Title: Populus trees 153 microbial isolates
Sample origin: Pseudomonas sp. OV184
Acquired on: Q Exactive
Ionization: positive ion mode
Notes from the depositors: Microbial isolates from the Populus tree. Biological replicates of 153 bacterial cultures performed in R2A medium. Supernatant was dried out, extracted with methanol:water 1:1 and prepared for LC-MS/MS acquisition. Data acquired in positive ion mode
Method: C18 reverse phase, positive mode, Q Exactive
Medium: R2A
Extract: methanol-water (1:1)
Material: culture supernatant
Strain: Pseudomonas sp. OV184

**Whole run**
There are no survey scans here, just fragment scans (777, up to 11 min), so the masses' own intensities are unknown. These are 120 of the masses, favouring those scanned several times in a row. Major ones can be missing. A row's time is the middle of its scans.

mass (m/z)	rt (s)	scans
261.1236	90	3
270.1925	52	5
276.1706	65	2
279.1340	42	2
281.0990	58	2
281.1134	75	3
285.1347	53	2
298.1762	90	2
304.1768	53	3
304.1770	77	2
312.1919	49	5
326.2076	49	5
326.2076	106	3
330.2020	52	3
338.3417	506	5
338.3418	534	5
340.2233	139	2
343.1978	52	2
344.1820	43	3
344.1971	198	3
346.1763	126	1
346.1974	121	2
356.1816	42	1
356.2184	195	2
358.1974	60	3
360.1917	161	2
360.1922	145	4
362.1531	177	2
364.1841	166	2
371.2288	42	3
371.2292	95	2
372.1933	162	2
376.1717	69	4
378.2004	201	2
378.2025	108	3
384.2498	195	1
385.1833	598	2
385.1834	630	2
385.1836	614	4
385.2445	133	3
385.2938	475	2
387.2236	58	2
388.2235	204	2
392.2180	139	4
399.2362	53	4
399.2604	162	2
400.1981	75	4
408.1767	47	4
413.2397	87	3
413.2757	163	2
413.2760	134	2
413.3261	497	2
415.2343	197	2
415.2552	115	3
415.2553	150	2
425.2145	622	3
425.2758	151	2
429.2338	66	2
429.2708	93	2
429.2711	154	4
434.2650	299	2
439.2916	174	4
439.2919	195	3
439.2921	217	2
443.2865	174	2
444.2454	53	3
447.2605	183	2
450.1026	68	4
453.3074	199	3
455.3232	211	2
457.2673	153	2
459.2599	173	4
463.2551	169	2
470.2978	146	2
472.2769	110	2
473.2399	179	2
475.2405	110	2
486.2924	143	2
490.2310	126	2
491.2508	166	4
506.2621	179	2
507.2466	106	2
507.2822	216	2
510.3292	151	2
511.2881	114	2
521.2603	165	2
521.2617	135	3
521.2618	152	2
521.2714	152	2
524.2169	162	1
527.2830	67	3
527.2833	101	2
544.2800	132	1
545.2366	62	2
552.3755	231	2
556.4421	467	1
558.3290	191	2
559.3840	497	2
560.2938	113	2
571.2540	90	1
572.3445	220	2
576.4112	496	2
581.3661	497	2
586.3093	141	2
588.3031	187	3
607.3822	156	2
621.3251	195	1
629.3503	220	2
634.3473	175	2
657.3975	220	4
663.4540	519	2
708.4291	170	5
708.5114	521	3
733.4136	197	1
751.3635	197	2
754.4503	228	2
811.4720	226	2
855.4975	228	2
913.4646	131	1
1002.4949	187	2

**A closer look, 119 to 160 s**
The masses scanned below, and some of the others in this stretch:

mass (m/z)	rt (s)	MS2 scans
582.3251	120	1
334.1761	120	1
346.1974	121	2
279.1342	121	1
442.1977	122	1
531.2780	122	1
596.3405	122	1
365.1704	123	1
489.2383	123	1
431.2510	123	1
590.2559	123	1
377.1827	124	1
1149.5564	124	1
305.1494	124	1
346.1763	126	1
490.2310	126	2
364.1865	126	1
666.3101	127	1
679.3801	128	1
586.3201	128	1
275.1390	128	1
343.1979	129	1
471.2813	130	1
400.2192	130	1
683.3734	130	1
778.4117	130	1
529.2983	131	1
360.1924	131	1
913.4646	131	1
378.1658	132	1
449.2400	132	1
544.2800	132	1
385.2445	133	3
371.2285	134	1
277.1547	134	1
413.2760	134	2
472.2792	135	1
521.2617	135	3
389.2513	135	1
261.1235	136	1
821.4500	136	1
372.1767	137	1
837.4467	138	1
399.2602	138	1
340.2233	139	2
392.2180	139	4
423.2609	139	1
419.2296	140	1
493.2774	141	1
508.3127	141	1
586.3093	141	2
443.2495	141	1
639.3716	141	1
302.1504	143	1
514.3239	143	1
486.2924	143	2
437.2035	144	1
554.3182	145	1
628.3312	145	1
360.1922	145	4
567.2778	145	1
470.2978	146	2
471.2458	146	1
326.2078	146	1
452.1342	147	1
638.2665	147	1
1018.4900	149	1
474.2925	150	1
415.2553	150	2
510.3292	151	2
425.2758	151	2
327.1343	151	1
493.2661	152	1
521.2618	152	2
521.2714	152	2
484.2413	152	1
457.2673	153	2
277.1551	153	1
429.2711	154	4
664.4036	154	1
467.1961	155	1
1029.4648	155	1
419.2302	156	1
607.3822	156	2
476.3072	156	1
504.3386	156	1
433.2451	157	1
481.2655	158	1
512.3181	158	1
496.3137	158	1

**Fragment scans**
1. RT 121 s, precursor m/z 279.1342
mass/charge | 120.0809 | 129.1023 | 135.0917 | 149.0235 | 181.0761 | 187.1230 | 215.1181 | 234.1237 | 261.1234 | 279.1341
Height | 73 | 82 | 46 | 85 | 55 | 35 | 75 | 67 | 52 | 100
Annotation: Ion formula probably C14H19N2O4+. Estimated probability 0.84. Class: Carboxylic acids and derivatives.
Annotated peaks: 279.1341 C14H19N2O4+ precursor; 261.1234 C14H17N2O3+ loss of H2O; 215.1181 C13H15N2O+ loss of CH2O2 + H2O; 187.1230 C12H15N2+ loss of C2H4O4; 181.0761 C12H9N2+; 149.0235 C8H5O3+; 135.0917 C8H11N2+

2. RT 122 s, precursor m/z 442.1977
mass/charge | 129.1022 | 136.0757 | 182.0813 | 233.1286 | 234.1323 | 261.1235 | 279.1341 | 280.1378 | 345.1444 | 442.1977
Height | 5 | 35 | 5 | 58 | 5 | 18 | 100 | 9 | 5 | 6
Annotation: Tentatively Pro-Tyr-Tyr, O=C(O)C(Cc1ccc(O)cc1)NC(=O)C(Cc1ccc(O)cc1)NC(=O)C1CCCN1 or a related isomer (C23H27N3O6, [M+H]+). Estimated probability 0.52. Class: Polypeptides.
Annotated peaks: 442.1977 C23H28N3O6+ precursor; 345.1444 C18H21N2O5+ loss of C5H7NO; 279.1341 C14H19N2O4+; 261.1235 C14H17N2O3+; 233.1286 C13H17N2O2+; 182.0813 C9H12NO3+; 136.0757 C8H10NO+
Chance of each structure for C23H27N3O6 [M+H]+: Pro-Tyr-Tyr, O=C(O)C(Cc1ccc(O)cc1)NC(=O)C(Cc1ccc(O)cc1)NC(=O)C1CCCN1 38%; not listed 62%

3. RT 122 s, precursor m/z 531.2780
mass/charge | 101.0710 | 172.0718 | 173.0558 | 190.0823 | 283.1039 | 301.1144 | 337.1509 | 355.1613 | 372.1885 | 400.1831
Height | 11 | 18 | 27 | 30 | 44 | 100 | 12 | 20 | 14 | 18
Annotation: C22H39N6O9+; most likely C22H38N6O9 as [M+H]+. No structure assigned. Estimated probability 0.93.
Annotated peaks: 400.1831 C16H26N5O7+; 372.1885 C15H26N5O6+; 355.1613 C15H23N4O6+; 337.1509 C15H21N4O5+; 301.1144 C11H17N4O6+; 283.1039 C11H15N4O5+; 190.0823 C6H12N3O4+; 173.0558 C6H9N2O4+; 172.0718 C6H10N3O3+; 101.0710 C4H9N2O+

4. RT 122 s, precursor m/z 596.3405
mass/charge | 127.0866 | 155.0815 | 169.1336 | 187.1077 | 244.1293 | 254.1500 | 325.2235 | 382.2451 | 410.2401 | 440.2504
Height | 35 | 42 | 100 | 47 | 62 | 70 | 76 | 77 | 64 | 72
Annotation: C27H46N7O8+; most likely C27H45N7O8 as [M+H]+. No structure assigned. Estimated probability 0.96. Class: Polypeptides.
Annotated peaks: 440.2504 C20H34N5O6+; 410.2401 C19H32N5O5+; 254.1500 C12H20N3O3+; 244.1293 C10H18N3O4+; 187.1077 C8H15N2O3+; 169.1336 C9H17N2O+; 155.0815 C7H11N2O2+; 127.0866 C6H11N2O+
Chance of each structure for C27H45N7O8 [M+H]+: CC(NC(=O)C1CCCN1C(=O)CNC(=O)C(NC(=O)C1CCCN1C(=O)CNC(=O)C(N)C(C)C)C(C)C)C(=O)O (in silico) 13%; not listed 87%

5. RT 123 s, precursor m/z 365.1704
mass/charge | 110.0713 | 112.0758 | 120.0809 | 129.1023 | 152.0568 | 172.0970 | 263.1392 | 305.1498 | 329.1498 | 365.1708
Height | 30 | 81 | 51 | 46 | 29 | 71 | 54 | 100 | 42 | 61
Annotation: Ion formula C18H25N2O6+; adduct and structure open. Estimated probability 0.94.
Annotated peaks: 365.1708 C18H25N2O6+ precursor; 329.1498 C18H21N2O4+ loss of 2 H2O; 305.1498 C16H21N2O4+ loss of C2H4O2; 263.1392 C14H19N2O3+; 172.0970 C8H14NO3+; 112.0758 C6H10NO+

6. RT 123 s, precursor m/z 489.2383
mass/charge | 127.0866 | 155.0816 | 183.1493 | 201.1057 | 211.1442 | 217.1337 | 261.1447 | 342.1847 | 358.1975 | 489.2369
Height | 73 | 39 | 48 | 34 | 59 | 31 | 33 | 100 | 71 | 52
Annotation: Ion formula probably C21H37N4O7S+. Estimated probability 0.70.
Annotated peaks: 489.2369 C21H37N4O7S+ precursor; 358.1975 C16H28N3O6+; 342.1847 C16H28N3O3S+; 261.1447 C11H21N2O5+; 217.1337 C13H17N2O+; 211.1442 C11H19N2O2+; 201.1057 C9H17N2OS+; 183.1493 C10H19N2O+; 155.0816 C7H11N2O2+; 127.0866 C6H11N2O+

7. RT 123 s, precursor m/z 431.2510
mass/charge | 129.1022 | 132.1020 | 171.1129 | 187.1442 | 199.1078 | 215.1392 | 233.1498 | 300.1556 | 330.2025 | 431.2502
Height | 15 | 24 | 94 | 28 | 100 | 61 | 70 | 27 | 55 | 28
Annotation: C19H35N4O7+; most likely C19H34N4O7 as [M+H]+. No structure assigned. Estimated probability 1.00. Class: Polypeptides.
Annotated peaks: 431.2502 C19H35N4O7+ precursor; 330.2025 C15H28N3O5+; 300.1556 C13H22N3O5+; 233.1498 C10H21N2O4+; 215.1392 C10H19N2O3+; 199.1078 C9H15N2O3+; 187.1442 C9H19N2O2+; 171.1129 C8H15N2O2+; 132.1020 C6H14NO2+

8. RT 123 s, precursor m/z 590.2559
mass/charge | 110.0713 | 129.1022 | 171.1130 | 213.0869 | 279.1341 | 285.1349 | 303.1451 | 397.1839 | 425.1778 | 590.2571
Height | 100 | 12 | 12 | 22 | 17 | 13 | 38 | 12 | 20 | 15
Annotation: C26H36N7O9+; most likely C26H35N7O9 as [M+H]+. No structure assigned. Estimated probability 0.94. Class: Polypeptides.
Annotated peaks: 590.2571 C26H36N7O9+ precursor; 425.1778 C17H25N6O7+; 397.1839 C16H25N6O6+; 285.1349 C15H17N4O2+; 279.1341 C14H19N2O4+; 213.0869 C9H13N2O4+; 171.1130 C8H15N2O2+; 110.0713 C5H8N3+
Chance of each structure for C26H35N7O9 [M+H]+: CC(NC(=O)C(CO)NC(=O)C(N)CCC(=O)O)C(=O)NC(Cc1cnc[nH]1)C(=O)NC(Cc1ccccc1)C(=O)O (in silico) 21%; not listed 79%

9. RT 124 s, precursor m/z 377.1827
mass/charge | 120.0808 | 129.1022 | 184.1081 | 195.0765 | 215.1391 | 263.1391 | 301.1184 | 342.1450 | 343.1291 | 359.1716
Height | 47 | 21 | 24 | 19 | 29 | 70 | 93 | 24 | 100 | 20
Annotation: Ion formula C18H25N4O5+; adduct and structure open. Estimated probability 1.00.
Annotated peaks: 359.1716 C18H23N4O4+ loss of H2O; 342.1450 C18H20N3O4+ loss of H2O + NH3; 301.1184 C16H17N2O4+ loss of C2H8N2O; 263.1391 C14H19N2O3+; 215.1391 C10H19N2O3+; 195.0765 C9H11N2O3+; 184.1081 C8H14N3O2+

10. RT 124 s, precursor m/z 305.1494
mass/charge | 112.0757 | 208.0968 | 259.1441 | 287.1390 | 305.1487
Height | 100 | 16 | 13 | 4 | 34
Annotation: Ion formula C16H21N2O4+; adduct and structure open. Estimated probability 0.98. Class: Carboxylic acids and derivatives.
Annotated peaks: 305.1487 C16H21N2O4+ precursor; 287.1390 C16H19N2O3+ loss of H2O; 259.1441 C15H19N2O2+ loss of CH2O2; 208.0968 C11H14NO3+ loss of C5H7NO; 112.0757 C6H10NO+

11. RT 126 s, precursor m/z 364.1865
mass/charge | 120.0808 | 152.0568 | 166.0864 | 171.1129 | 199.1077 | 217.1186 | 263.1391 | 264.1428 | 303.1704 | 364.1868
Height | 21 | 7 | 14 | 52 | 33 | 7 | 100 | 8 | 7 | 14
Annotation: Likely Thr-Pro-Phe, CC(O)C(N)C(=O)N1CCCC1C(=O)NC(Cc1ccccc1)C(=O)O or a close isomer (C18H25N3O5, [M+H]+). Estimated probability 0.75. Class: Polypeptides.
Annotated peaks: 364.1868 C18H26N3O5+ precursor; 303.1704 C17H23N2O3+ loss of CH3NO2; 263.1391 C14H19N2O3+; 217.1186 C9H17N2O4+; 199.1077 C9H15N2O3+; 171.1129 C8H15N2O2+; 166.0864 C9H12NO2+

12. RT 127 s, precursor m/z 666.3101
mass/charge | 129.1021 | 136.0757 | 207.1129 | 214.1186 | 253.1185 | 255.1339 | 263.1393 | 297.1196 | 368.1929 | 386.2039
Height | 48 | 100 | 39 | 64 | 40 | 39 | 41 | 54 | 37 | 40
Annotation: Ion formula probably C29H44N7O11+. This ion alone may not settle the call. Estimated probability 0.51.
Annotated peaks: 386.2039 C16H28N5O6+; 297.1196 C12H17N4O5+; 263.1393 C14H19N2O3+; 255.1339 C12H19N2O4+; 253.1185 C12H17N2O4+; 214.1186 C9H16N3O3+; 207.1129 C11H15N2O2+; 136.0757 C8H10NO+

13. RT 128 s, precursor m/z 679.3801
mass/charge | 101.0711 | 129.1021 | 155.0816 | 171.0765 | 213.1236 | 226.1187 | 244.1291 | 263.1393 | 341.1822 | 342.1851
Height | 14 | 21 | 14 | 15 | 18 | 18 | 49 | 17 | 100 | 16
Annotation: Small ions: 171.0765 C7H11N2O3+, 155.0816 C7H11N2O2+, 101.0711 C4H9N2O+. No confident formula. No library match.

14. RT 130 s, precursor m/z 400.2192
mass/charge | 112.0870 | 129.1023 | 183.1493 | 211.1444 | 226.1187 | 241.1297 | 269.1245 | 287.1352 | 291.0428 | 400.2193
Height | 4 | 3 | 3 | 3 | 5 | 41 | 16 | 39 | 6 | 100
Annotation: Ion formula probably C17H30N5O6+. This ion alone may not settle the call. Estimated probability 0.80.
Annotated peaks: 400.2193 C17H30N5O6+ precursor; 287.1352 C11H19N4O5+; 269.1245 C11H17N4O4+; 241.1297 C10H17N4O3+; 226.1187 C10H16N3O3+; 211.1444 C11H19N2O2+; 183.1493 C10H19N2O+; 112.0870 C5H10N3+

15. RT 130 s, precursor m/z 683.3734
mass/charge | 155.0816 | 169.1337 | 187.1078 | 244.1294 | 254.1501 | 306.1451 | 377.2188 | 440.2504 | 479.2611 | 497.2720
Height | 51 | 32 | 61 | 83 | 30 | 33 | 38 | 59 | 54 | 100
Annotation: Small ions: 169.1337 C9H17N2O+, 155.0816 C7H11N2O2+. No confident formula. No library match.

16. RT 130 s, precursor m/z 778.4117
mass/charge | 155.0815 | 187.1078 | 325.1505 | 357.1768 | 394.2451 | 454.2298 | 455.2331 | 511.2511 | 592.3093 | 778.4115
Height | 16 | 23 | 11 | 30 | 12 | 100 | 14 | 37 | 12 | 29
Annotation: Ion formula probably C35H56N9O11+. Estimated probability 0.71.
Annotated peaks: 778.4115 C35H56N9O11+ precursor; 592.3093 C27H42N7O8+; 511.2511 C22H35N6O8+; 187.1078 C8H15N2O3+; 155.0815 C7H11N2O2+
Chance of each structure for C35H55N9O11 [M+H]+: CC(C)CC(NC(=O)C1CCCN1C(=O)CN)C(=O)NCC(=O)N1CCCC1C(=O)N1CC(O)CC1C(=O)NCC(=O)N1CCCC1C(=O)NC(C)C(=O)O (in silico) 11%; not listed 89%

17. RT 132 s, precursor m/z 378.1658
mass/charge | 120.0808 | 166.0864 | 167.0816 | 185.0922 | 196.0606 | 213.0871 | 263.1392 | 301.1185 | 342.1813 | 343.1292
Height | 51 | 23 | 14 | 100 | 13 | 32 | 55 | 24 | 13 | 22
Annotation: Tentatively Asp-Pro-Phe, NC(CC(=O)O)C(=O)N1CCCC1C(=O)NC(Cc1ccccc1)C(=O)O or a related isomer (C18H23N3O6, [M+H]+). Estimated probability 0.51. Class: Polypeptides.
Annotated peaks: 343.1292 C18H19N2O5+ loss of H2O + NH3; 301.1185 C16H17N2O4+ loss of C2H7NO2; 263.1392 C14H19N2O3+; 213.0871 C9H13N2O4+; 196.0606 C9H10NO4+; 185.0922 C8H13N2O3+; 167.0816 C8H11N2O2+; 166.0864 C9H12NO2+

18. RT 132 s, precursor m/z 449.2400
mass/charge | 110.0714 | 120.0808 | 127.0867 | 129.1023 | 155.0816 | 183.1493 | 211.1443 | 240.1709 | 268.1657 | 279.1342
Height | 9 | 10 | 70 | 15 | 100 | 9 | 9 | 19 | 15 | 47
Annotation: C22H33N4O6+; most likely C22H32N4O6 as [M+H]+. No structure assigned. Estimated probability 0.79.
Annotated peaks: 279.1342 C14H19N2O4+; 268.1657 C13H22N3O3+; 240.1709 C12H22N3O2+; 211.1443 C11H19N2O2+; 183.1493 C10H19N2O+; 155.0816 C7H11N2O2+; 127.0867 C6H11N2O+; 110.0714 C5H8N3+
Chance of each structure for C22H32N4O6 [M+H]+: COC(=O)C(Cc1ccc(OC)cc1)NC(=O)C1CN(C(=O)NC(C)C)CCN1C(C)=O 4%; CCC(C)C(NC(=O)C1CCCN1C(=O)CN)C(=O)NC(Cc1ccc(O)cc1)C(=O)O (in silico) 4%; CC(C)CC(NC(=O)C1CCCN1C(=O)CN)C(=O)NC(Cc1ccc(O)cc1)C(=O)O (in silico) 3%; not listed 89%

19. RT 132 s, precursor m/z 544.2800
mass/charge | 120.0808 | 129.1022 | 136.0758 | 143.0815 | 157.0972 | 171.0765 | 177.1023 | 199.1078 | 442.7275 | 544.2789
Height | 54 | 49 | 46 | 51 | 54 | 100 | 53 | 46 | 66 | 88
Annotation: C24H42N5O7S+; most likely C24H41N5O7S as [M+H]+. No structure assigned. Estimated probability 0.87. Class: Polypeptides. This scan alone may not settle the call.
Annotated peaks: 544.2789 C24H42N5O7S+ precursor; 199.1078 C9H15N2O3+; 177.1023 C10H13N2O+; 171.0765 C7H11N2O3+; 157.0972 C7H13N2O2+; 143.0815 C6H11N2O2+; 136.0758 C8H10NO+
Chance of each structure for C24H41N5O7S [M+H]+: CSCCC(NC(=O)C(NC(=O)C(NC(=O)C1CCCN1C(=O)C1CCCN1)C(C)O)C(C)C)C(=O)O (in silico) 13%; not listed 87%

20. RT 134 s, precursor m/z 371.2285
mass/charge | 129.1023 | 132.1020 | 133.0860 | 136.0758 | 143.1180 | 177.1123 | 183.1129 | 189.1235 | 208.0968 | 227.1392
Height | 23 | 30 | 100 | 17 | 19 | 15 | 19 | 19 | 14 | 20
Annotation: Small ions: 143.1180 C7H15N2O+, 136.0758 C8H10NO+, 133.0860 C6H13O3+, 132.1020 C6H14NO2+. Possible markers: 136.0758 (tyrosine immonium), 133.0860 (polyethylene glycol unit). Formula candidates: C17H31N4O5+, score 0.32. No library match.

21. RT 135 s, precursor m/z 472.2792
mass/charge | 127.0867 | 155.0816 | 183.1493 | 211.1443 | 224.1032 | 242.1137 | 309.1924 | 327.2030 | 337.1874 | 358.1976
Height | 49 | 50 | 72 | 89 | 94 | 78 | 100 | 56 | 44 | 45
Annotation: Ion formula probably C21H38N5O7+. Estimated probability 0.68.
Annotated peaks: 358.1976 C16H28N3O6+; 337.1874 C16H25N4O4+; 327.2030 C15H27N4O4+; 309.1924 C15H25N4O3+; 242.1137 C10H16N3O4+; 224.1032 C10H14N3O3+; 211.1443 C11H19N2O2+; 183.1493 C10H19N2O+; 155.0816 C7H11N2O2+; 127.0867 C6H11N2O+

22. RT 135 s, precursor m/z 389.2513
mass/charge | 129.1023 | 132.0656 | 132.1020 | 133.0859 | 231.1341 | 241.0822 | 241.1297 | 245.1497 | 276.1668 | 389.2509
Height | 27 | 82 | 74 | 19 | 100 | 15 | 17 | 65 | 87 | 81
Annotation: C16H33N6O5+; most likely C16H32N6O5 as [M+H]+. No structure assigned. Estimated probability 0.87.
Annotated peaks: 389.2509 C16H33N6O5+ precursor; 276.1668 C10H22N5O4+; 245.1497 C11H21N2O4+; 241.1297 C10H17N4O3+; 231.1341 C10H19N2O4+; 133.0859 C6H13O3+; 132.1020 C6H14NO2+; 132.0656 C5H10NO3+

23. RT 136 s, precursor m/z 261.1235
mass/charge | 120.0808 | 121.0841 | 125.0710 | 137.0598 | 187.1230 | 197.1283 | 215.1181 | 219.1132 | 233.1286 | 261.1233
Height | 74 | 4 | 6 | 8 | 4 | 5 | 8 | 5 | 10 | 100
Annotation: Tentatively cyclo(Phe-4-Hyp), O=C1C(Cc2ccccc2)N=C(O)C2CC(O)CN12 or a related isomer (C14H16N2O3, [M+H]+). Estimated probability 0.53. Class: Carboxylic acids and derivatives.
Annotated peaks: 261.1233 C14H17N2O3+ precursor; 233.1286 C13H17N2O2+ loss of CO; 219.1132 C12H15N2O2+ loss of C2H2O; 215.1181 C13H15N2O+ loss of CH2O2; 187.1230 C12H15N2+ loss of C2H2O3; 137.0598 C8H9O2+; 125.0710 C6H9N2O+
Chance of each structure for C14H16N2O3 [M+H]+: cyclo(Phe-4-Hyp), O=C1C(Cc2ccccc2)N=C(O)C2CC(O)CN12 37%; cyclo(-L-Phe-D-6-Hyp), O=C1C(Cc2ccccc2)N=C(O)C2(O)CCCN12 16%; not listed 47%

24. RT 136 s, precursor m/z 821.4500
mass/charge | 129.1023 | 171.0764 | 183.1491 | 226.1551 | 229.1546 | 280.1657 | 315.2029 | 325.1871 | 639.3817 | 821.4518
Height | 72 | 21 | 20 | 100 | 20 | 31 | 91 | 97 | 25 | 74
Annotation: C37H61N10O11+; most likely C37H60N10O11 as [M+H]+. No structure assigned. Estimated probability 0.81.
Annotated peaks: 821.4518 C37H61N10O11+ precursor; 639.3817 C29H51N8O8+; 315.2029 C14H27N4O4+; 280.1657 C14H22N3O3+; 229.1546 C11H21N2O3+; 226.1551 C11H20N3O2+; 183.1491 C10H19N2O+; 171.0764 C7H11N2O3+

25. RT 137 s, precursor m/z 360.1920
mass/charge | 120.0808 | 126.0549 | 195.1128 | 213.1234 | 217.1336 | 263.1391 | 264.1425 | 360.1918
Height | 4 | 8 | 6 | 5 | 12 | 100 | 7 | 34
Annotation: Tentatively Pro-Pro-Phe, O=C(O)C(Cc1ccccc1)NC(=O)C1CCCN1C(=O)C1CCCN1 or a related isomer (C19H25N3O4, [M+H]+). Estimated probability 0.55. Class: Polypeptides.
Annotated peaks: 360.1918 C19H26N3O4+ precursor; 263.1391 C14H19N2O3+ loss of C5H7NO; 217.1336 C13H17N2O+; 213.1234 C10H17N2O3+; 195.1128 C10H15N2O2+; 126.0549 C6H8NO2+

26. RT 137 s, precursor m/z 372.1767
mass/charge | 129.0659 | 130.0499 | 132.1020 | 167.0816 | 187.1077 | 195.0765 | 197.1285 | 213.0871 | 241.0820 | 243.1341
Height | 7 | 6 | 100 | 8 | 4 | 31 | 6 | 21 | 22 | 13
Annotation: C16H26N3O7+; most likely C16H25N3O7 as [M+H]+. No structure assigned. Estimated probability 0.73.
Annotated peaks: 243.1341 C11H19N2O4+; 241.0820 C10H13N2O5+; 213.0871 C9H13N2O4+; 197.1285 C10H17N2O2+; 195.0765 C9H11N2O3+; 187.1077 C8H15N2O3+; 167.0816 C8H11N2O2+; 132.1020 C6H14NO2+; 130.0499 C5H8NO3+; 129.0659 C5H9N2O2+
Chance of each structure: Glu-Glu-Ile, CCC(C)C(NC(=O)C(CCC(=O)O)NC(=O)C(N)CCC(=O)O)C(=O)O as [M+H-H2O]+ 5%; Glu-Glu-Leu, CC(C)CC(NC(=O)C(CCC(=O)O)NC(=O)C(N)CCC(=O)O)C(=O)O as [M+H-H2O]+ 4%; CCC(C)C(NC(=O)C(CCC(=O)O)NC(=O)C1CCC(=O)N1)C(=O)O as [M+H]+ (in silico) 4%; not listed 87%

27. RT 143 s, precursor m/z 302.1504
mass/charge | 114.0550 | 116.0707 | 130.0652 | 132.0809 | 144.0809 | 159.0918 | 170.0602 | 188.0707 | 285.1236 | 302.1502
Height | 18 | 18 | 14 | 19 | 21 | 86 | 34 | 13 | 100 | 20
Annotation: Level 3: C16H19N3O3 | [M+H]+ | trp-pro or isomer | NC(Cc1c[nH]c2ccccc12)C(=O)N1CCCC1C(=O)O. (Organic acids and derivatives / Carboxylic acids and derivatives).
Annotated peaks: 302.1502 C16H20N3O3+ precursor; 285.1236 C16H17N2O3+ loss of NH3; 170.0602 C11H8NO+; 159.0918 C10H11N2+; 144.0809 C10H10N+; 132.0809 C9H10N+

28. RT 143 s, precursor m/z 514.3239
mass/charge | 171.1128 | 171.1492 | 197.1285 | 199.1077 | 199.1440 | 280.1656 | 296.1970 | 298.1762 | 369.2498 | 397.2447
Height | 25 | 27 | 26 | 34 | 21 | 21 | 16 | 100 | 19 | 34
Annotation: C24H44N5O7+; most likely C24H43N5O7 as [M+H]+. No structure assigned. Estimated probability 1.00. Class: Polypeptides.
Annotated peaks: 397.2447 C19H33N4O5+; 369.2498 C18H33N4O4+; 298.1762 C14H24N3O4+; 296.1970 C15H26N3O3+; 280.1656 C14H22N3O3+; 199.1440 C10H19N2O2+; 199.1077 C9H15N2O3+; 197.1285 C10H17N2O2+; 171.1492 C9H19N2O+; 171.1128 C8H15N2O2+
Chance of each structure for C24H43N5O7 [M+H]+: CC(C)C(NC(=O)C(NC(=O)C(NC(=O)C1CCCN1C(=O)C(N)C(C)O)C(C)C)C(C)C)C(=O)O (in silico) 11%; not listed 89%

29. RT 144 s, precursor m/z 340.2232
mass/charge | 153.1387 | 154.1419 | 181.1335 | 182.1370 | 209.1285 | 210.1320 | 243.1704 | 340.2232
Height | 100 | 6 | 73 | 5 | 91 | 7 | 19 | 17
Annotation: C17H30N3O4+; most likely C17H29N3O4 as [M+H]+. No structure assigned. Estimated probability 0.98.
Annotated peaks: 340.2232 C17H30N3O4+ precursor; 243.1704 C12H23N2O3+ loss of C5H7NO; 209.1285 C11H17N2O2+; 181.1335 C10H17N2O+; 153.1387 C9H17N2+

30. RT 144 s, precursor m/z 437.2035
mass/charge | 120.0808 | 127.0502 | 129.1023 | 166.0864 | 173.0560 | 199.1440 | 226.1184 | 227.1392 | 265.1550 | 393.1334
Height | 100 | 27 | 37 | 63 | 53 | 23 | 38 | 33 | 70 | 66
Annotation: Ion formula probably C20H29N4O7+. Estimated probability 0.81.
Annotated peaks: 265.1550 C14H21N2O3+; 227.1392 C11H19N2O3+; 226.1184 C10H16N3O3+; 199.1440 C10H19N2O2+; 173.0560 C6H9N2O4+; 166.0864 C9H12NO2+; 127.0502 C5H7N2O2+
Chance of each structure for C20H28N4O7 [M+H]+: CC(C)C(NC(=O)C(CC(=O)O)NC(=O)CN)C(=O)NC(Cc1ccccc1)C(=O)O (in silico) 7%; CC(C)C(NC(=O)CNC(=O)C(N)CC(=O)O)C(=O)NC(Cc1ccccc1)C(=O)O (in silico) 3%; not listed 90%

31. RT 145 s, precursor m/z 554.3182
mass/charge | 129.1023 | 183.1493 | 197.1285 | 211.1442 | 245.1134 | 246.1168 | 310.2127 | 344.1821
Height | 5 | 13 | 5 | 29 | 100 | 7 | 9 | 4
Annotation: C26H44N5O8+; most likely C26H43N5O8 as [M+H]+. No structure assigned. Estimated probability 0.97.
Annotated peaks: 344.1821 C15H26N3O6+; 310.2127 C16H28N3O3+; 245.1134 C10H17N2O5+; 211.1442 C11H19N2O2+; 197.1285 C10H17N2O2+; 183.1493 C10H19N2O+
Chance of each structure for C26H43N5O8 [M+H]+: CC(C)CC(N)C(=O)N1CCCC1C(=O)NC(C(=O)N1CCCC1C(=O)NC(CCC(=O)O)C(=O)O)C(C)C (in silico) 9%; CCC(C)C(N)C(=O)N1CCCC1C(=O)NC(C(=O)N1CCCC1C(=O)NC(CCC(=O)O)C(=O)O)C(C)C (in silico) 3%; not listed 88%

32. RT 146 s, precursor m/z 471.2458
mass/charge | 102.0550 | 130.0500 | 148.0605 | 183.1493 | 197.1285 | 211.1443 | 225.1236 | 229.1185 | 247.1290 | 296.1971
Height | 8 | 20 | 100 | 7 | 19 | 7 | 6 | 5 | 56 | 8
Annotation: C21H35N4O8+; most likely C21H34N4O8 as [M+H]+. No structure assigned. Estimated probability 0.97. Class: Polypeptides.
Annotated peaks: 296.1971 C15H26N3O3+; 247.1290 C10H19N2O5+; 229.1185 C10H17N2O4+; 225.1236 C11H17N2O3+; 211.1443 C11H19N2O2+; 197.1285 C10H17N2O2+; 183.1493 C10H19N2O+; 148.0605 C5H10NO4+; 130.0500 C5H8NO3+; 102.0550 C4H8NO2+

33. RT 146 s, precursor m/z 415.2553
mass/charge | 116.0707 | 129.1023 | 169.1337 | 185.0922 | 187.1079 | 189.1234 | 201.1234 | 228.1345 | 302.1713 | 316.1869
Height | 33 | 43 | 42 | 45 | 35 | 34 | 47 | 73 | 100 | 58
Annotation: C19H35N4O6+; most likely C19H34N4O6 as [M+H]+. No structure assigned. Estimated probability 0.98.
Annotated peaks: 316.1869 C14H26N3O5+ loss of C5H9NO; 302.1713 C13H24N3O5+; 228.1345 C10H18N3O3+; 201.1234 C9H17N2O3+; 189.1234 C8H17N2O3+; 187.1079 C8H15N2O3+; 185.0922 C8H13N2O3+; 169.1337 C9H17N2O+; 116.0707 C5H10NO2+

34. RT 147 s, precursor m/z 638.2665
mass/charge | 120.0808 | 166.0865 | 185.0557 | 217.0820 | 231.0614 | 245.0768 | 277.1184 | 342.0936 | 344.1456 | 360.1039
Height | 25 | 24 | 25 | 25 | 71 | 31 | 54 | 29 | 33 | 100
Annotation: C28H40N5O12+; most likely C28H39N5O12 as [M+H]+. No structure assigned. Estimated probability 0.99. Class: Carboxylic acids and derivatives.
Annotated peaks: 360.1039 C13H18N3O9+; 344.1456 C14H22N3O7+; 342.0936 C13H16N3O8+; 277.1184 C14H17N2O4+; 245.0768 C9H13N2O6+; 231.0614 C8H11N2O6+; 217.0820 C8H13N2O5+; 185.0557 C7H9N2O4+; 166.0865 C9H12NO2+

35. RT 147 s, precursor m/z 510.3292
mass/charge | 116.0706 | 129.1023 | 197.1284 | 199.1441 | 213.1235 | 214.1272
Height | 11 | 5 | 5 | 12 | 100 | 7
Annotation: Ion formula C25H44N5O6+; adduct and structure open. Estimated probability 1.00. Class: Polypeptides.
Annotated peaks: 213.1235 C10H17N2O3+; 199.1441 C10H19N2O2+; 197.1284 C10H17N2O2+; 116.0706 C5H10NO2+

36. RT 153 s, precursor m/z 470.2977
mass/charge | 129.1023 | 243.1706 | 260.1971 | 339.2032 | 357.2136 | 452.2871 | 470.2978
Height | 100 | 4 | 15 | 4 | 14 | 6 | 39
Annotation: Ion formula C22H40N5O6+; adduct and structure open. Estimated probability 0.91.
Annotated peaks: 470.2978 C22H40N5O6+ precursor; 452.2871 C22H38N5O5+ loss of H2O; 357.2136 C16H29N4O5+; 339.2032 C16H27N4O4+; 260.1971 C12H26N3O3+; 243.1706 C12H23N2O3+

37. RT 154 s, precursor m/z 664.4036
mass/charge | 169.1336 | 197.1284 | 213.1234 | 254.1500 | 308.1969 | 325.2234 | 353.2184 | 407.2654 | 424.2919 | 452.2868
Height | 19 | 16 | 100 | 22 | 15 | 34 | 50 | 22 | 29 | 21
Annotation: C32H54N7O8+; most likely C32H53N7O8 as [M+H]+. No structure assigned. Estimated probability 0.97. Class: Polypeptides.
Annotated peaks: 452.2868 C22H38N5O5+; 308.1969 C16H26N3O3+; 254.1500 C12H20N3O3+; 213.1234 C10H17N2O3+; 197.1284 C10H17N2O2+; 169.1336 C9H17N2O+

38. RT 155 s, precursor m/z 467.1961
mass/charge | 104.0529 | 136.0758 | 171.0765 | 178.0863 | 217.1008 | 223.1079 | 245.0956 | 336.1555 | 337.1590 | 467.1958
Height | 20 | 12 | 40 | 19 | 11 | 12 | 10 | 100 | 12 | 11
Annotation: C21H31N4O6S+; most likely C21H30N4O6S as [M+H]+. No structure assigned. Estimated probability 0.99. Class: Carboxylic acids and derivatives.
Annotated peaks: 467.1958 C21H31N4O6S+ precursor; 336.1555 C16H22N3O5+; 223.1079 C11H15N2O3+; 178.0863 C10H12NO2+; 171.0765 C7H11N2O3+; 136.0758 C8H10NO+; 104.0529 C4H10NS+
Chance of each structure for C21H30N4O6S [M+H]+: CSCCC(N)C(=O)N1CC(O)CC1C(=O)NCC(=O)NC(Cc1ccccc1)C(=O)O (in silico) 17%; not listed 83%

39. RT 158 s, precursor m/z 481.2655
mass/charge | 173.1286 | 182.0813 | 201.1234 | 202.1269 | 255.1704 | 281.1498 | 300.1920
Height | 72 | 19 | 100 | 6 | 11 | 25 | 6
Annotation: C23H37N4O7+; most likely C23H36N4O7 as [M+H]+. No structure assigned. Estimated probability 1.00. Class: Polypeptides.
Annotated peaks: 300.1920 C14H26N3O4+; 281.1498 C14H21N2O4+; 255.1704 C13H23N2O3+; 201.1234 C9H17N2O3+; 182.0813 C9H12NO3+; 173.1286 C8H17N2O2+
Chance of each structure for C23H36N4O7 [M+H]+: CCC(C)C(NC(=O)C(N)CO)C(=O)NC(C(=O)NC(Cc1ccc(O)cc1)C(=O)O)C(C)C (in silico) 6%; CC(C)CC(NC(=O)C(N)CO)C(=O)NC(C(=O)NC(Cc1ccc(O)cc1)C(=O)O)C(C)C (in silico) 4%; not listed 90%

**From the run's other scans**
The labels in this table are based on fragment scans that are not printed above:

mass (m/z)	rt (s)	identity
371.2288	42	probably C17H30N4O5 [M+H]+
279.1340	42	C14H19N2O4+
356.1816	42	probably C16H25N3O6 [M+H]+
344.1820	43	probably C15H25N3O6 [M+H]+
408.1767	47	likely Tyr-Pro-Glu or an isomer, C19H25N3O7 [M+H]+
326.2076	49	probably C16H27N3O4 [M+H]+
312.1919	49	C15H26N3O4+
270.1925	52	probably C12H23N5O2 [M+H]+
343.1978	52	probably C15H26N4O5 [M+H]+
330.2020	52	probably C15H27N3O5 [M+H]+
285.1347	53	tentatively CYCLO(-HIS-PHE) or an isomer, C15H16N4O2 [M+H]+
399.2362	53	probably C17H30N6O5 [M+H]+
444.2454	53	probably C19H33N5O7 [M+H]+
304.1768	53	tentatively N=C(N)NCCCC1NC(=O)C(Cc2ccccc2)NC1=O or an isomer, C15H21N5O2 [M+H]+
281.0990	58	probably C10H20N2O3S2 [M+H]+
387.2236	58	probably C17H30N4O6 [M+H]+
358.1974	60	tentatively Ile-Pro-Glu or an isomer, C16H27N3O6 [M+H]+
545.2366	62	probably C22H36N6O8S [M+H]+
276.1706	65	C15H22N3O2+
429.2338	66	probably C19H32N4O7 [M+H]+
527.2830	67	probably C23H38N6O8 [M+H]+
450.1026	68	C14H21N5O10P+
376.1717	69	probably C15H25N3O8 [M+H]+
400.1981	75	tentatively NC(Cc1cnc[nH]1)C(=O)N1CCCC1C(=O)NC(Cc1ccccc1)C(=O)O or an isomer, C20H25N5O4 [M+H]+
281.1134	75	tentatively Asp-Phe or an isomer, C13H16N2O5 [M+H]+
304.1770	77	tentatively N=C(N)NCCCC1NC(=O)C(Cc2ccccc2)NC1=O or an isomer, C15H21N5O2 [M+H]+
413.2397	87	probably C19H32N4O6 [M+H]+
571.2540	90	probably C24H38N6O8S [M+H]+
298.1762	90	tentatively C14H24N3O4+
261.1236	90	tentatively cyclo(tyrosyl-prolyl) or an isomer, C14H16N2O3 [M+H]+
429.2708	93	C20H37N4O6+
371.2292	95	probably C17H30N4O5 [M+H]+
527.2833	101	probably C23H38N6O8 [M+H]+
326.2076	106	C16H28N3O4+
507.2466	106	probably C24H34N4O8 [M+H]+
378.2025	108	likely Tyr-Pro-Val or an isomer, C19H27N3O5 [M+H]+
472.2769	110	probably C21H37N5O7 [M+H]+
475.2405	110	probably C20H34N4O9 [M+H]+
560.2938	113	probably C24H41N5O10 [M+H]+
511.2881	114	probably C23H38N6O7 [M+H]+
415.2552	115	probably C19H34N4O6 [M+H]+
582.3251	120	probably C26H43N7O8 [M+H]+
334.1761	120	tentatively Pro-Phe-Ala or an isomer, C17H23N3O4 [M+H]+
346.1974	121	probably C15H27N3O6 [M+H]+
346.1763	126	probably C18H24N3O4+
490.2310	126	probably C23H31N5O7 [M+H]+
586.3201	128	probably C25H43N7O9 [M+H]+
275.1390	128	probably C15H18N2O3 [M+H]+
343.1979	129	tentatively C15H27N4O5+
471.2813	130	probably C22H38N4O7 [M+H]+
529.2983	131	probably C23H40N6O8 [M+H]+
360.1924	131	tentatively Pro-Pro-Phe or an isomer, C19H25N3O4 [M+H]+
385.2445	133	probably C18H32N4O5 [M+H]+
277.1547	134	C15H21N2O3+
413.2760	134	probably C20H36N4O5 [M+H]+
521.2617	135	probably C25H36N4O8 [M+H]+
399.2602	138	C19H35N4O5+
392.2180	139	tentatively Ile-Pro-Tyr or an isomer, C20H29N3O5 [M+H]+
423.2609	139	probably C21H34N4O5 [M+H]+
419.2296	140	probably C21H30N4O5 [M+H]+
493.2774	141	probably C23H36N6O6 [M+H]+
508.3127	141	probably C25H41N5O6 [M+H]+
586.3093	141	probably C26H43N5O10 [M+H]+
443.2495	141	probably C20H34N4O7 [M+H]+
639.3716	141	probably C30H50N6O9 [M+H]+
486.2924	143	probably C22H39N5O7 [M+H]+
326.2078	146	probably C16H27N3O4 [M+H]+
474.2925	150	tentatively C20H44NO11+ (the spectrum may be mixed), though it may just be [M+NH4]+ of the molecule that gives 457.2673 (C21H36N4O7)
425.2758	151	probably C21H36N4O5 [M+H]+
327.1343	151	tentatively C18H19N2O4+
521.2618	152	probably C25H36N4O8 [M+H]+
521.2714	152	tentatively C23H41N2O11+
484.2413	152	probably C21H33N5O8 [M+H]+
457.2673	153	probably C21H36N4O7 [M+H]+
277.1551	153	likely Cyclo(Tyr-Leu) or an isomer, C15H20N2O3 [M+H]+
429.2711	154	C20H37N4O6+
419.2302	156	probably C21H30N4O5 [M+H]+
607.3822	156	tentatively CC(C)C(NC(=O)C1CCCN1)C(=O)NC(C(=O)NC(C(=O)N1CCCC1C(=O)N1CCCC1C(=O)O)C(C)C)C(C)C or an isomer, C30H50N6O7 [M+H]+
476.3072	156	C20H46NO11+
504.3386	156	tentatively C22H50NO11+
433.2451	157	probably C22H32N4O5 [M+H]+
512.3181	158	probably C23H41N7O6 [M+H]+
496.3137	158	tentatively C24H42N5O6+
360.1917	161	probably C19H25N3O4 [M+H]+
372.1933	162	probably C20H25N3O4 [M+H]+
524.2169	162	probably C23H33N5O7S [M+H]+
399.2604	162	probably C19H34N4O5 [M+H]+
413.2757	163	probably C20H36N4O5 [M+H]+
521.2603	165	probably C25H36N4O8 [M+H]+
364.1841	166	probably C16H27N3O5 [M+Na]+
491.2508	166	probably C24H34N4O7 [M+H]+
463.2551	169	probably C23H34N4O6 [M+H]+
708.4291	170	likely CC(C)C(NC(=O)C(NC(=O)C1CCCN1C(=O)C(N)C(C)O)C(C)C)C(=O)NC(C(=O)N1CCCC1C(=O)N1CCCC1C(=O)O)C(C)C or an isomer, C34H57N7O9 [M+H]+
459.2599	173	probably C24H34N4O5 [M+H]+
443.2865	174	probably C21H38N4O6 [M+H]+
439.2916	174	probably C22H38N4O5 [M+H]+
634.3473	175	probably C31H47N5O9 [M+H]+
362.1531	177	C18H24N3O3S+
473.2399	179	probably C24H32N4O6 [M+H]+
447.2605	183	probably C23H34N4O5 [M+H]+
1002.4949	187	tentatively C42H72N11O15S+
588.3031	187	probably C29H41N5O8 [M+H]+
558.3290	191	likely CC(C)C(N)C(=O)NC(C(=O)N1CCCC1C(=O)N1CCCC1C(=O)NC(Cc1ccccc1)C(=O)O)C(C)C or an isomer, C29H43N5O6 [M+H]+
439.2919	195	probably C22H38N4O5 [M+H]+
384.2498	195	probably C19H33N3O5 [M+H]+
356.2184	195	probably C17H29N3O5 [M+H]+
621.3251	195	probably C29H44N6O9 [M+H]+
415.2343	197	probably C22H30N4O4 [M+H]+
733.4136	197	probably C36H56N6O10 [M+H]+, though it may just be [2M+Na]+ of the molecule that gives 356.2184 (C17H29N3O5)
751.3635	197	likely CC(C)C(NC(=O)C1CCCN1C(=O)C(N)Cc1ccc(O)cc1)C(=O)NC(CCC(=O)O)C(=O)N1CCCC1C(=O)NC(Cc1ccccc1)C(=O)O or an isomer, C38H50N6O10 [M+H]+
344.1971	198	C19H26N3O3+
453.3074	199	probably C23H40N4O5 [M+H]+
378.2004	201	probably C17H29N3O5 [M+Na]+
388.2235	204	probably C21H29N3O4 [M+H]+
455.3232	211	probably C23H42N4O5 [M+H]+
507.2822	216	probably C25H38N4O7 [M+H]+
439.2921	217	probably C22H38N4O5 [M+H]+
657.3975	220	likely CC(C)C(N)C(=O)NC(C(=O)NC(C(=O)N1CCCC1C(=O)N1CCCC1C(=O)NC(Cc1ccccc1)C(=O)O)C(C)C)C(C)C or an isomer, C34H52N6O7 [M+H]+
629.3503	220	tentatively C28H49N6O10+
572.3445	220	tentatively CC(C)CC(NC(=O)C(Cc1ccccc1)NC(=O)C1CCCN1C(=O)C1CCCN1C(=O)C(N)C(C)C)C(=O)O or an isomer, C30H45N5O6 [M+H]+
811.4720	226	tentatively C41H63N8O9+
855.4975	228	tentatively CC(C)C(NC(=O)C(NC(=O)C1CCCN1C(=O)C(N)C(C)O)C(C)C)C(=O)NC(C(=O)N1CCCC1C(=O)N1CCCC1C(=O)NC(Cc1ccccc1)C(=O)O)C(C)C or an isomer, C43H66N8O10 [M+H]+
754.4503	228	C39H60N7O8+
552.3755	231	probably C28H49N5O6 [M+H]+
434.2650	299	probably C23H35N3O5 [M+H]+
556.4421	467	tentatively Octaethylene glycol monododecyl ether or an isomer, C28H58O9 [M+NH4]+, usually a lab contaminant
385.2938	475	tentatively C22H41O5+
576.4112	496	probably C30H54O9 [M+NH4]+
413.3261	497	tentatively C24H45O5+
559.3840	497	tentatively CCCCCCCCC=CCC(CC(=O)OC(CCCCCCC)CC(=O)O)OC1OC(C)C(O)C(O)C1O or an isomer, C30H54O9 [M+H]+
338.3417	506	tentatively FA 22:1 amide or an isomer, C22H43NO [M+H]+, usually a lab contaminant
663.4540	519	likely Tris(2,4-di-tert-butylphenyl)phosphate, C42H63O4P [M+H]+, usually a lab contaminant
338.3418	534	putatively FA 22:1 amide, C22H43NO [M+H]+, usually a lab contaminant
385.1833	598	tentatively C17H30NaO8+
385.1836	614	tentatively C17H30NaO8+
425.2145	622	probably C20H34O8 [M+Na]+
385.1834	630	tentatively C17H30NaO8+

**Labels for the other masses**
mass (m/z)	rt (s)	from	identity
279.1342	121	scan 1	tentatively C14H19N2O4+
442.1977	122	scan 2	tentatively Pro-Tyr-Tyr or an isomer, C23H27N3O6 [M+H]+
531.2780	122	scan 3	probably C22H38N6O9 [M+H]+
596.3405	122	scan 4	probably C27H45N7O8 [M+H]+
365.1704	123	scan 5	C18H25N2O6+
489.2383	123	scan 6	tentatively C21H37N4O7S+
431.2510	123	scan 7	probably C19H34N4O7 [M+H]+
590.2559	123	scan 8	probably C26H35N7O9 [M+H]+
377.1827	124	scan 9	C18H25N4O5+
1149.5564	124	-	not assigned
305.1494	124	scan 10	C16H21N2O4+
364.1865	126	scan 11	likely Thr-Pro-Phe or an isomer, C18H25N3O5 [M+H]+
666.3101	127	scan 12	tentatively C29H44N7O11+
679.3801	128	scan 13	not assigned
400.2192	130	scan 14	tentatively C17H30N5O6+
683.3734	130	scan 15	not assigned
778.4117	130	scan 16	tentatively C35H56N9O11+
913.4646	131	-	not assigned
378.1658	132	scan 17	tentatively Asp-Pro-Phe or an isomer, C18H23N3O6 [M+H]+
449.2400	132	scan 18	probably C22H32N4O6 [M+H]+
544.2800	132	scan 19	probably C24H41N5O7S [M+H]+
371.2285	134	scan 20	not assigned
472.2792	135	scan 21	tentatively C21H38N5O7+
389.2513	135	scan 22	probably C16H32N6O5 [M+H]+
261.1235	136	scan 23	tentatively cyclo(Phe-4-Hyp) or an isomer, C14H16N2O3 [M+H]+
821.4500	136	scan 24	probably C37H60N10O11 [M+H]+
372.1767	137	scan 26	probably C16H25N3O7 [M+H]+
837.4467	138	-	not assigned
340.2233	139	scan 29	probably C17H29N3O4 [M+H]+
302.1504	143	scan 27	tentatively trp-pro or an isomer, C16H19N3O3 [M+H]+
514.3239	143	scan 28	probably C24H43N5O7 [M+H]+
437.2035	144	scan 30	tentatively C20H29N4O7+
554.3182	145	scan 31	probably C26H43N5O8 [M+H]+
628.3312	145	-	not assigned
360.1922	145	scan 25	tentatively Pro-Pro-Phe or an isomer, C19H25N3O4 [M+H]+
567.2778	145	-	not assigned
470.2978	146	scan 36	C22H40N5O6+
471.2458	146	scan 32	probably C21H34N4O8 [M+H]+
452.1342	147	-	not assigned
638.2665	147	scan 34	probably C28H39N5O12 [M+H]+
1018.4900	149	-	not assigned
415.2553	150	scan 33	probably C19H34N4O6 [M+H]+
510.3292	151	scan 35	C25H44N5O6+
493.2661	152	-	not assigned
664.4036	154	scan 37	probably C32H53N7O8 [M+H]+
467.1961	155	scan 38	probably C21H30N4O6S [M+H]+
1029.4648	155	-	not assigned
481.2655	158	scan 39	probably C23H36N4O7 [M+H]+
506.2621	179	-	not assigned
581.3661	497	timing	probably [M+Na]+ of the molecule that gives 559.3840 (C30H54O9)
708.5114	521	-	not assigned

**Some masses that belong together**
- At 497 s, 2 masses probably come from one molecule, tentatively CCCCCCCCC=CCC(CC(=O)OC(CCCCCCC)CC(=O)O)OC1OC(C)C(O)C(O)C1O or an isomer (C30H54O9): 559.3840 [M+H]+ and 581.3661 [M+Na]+.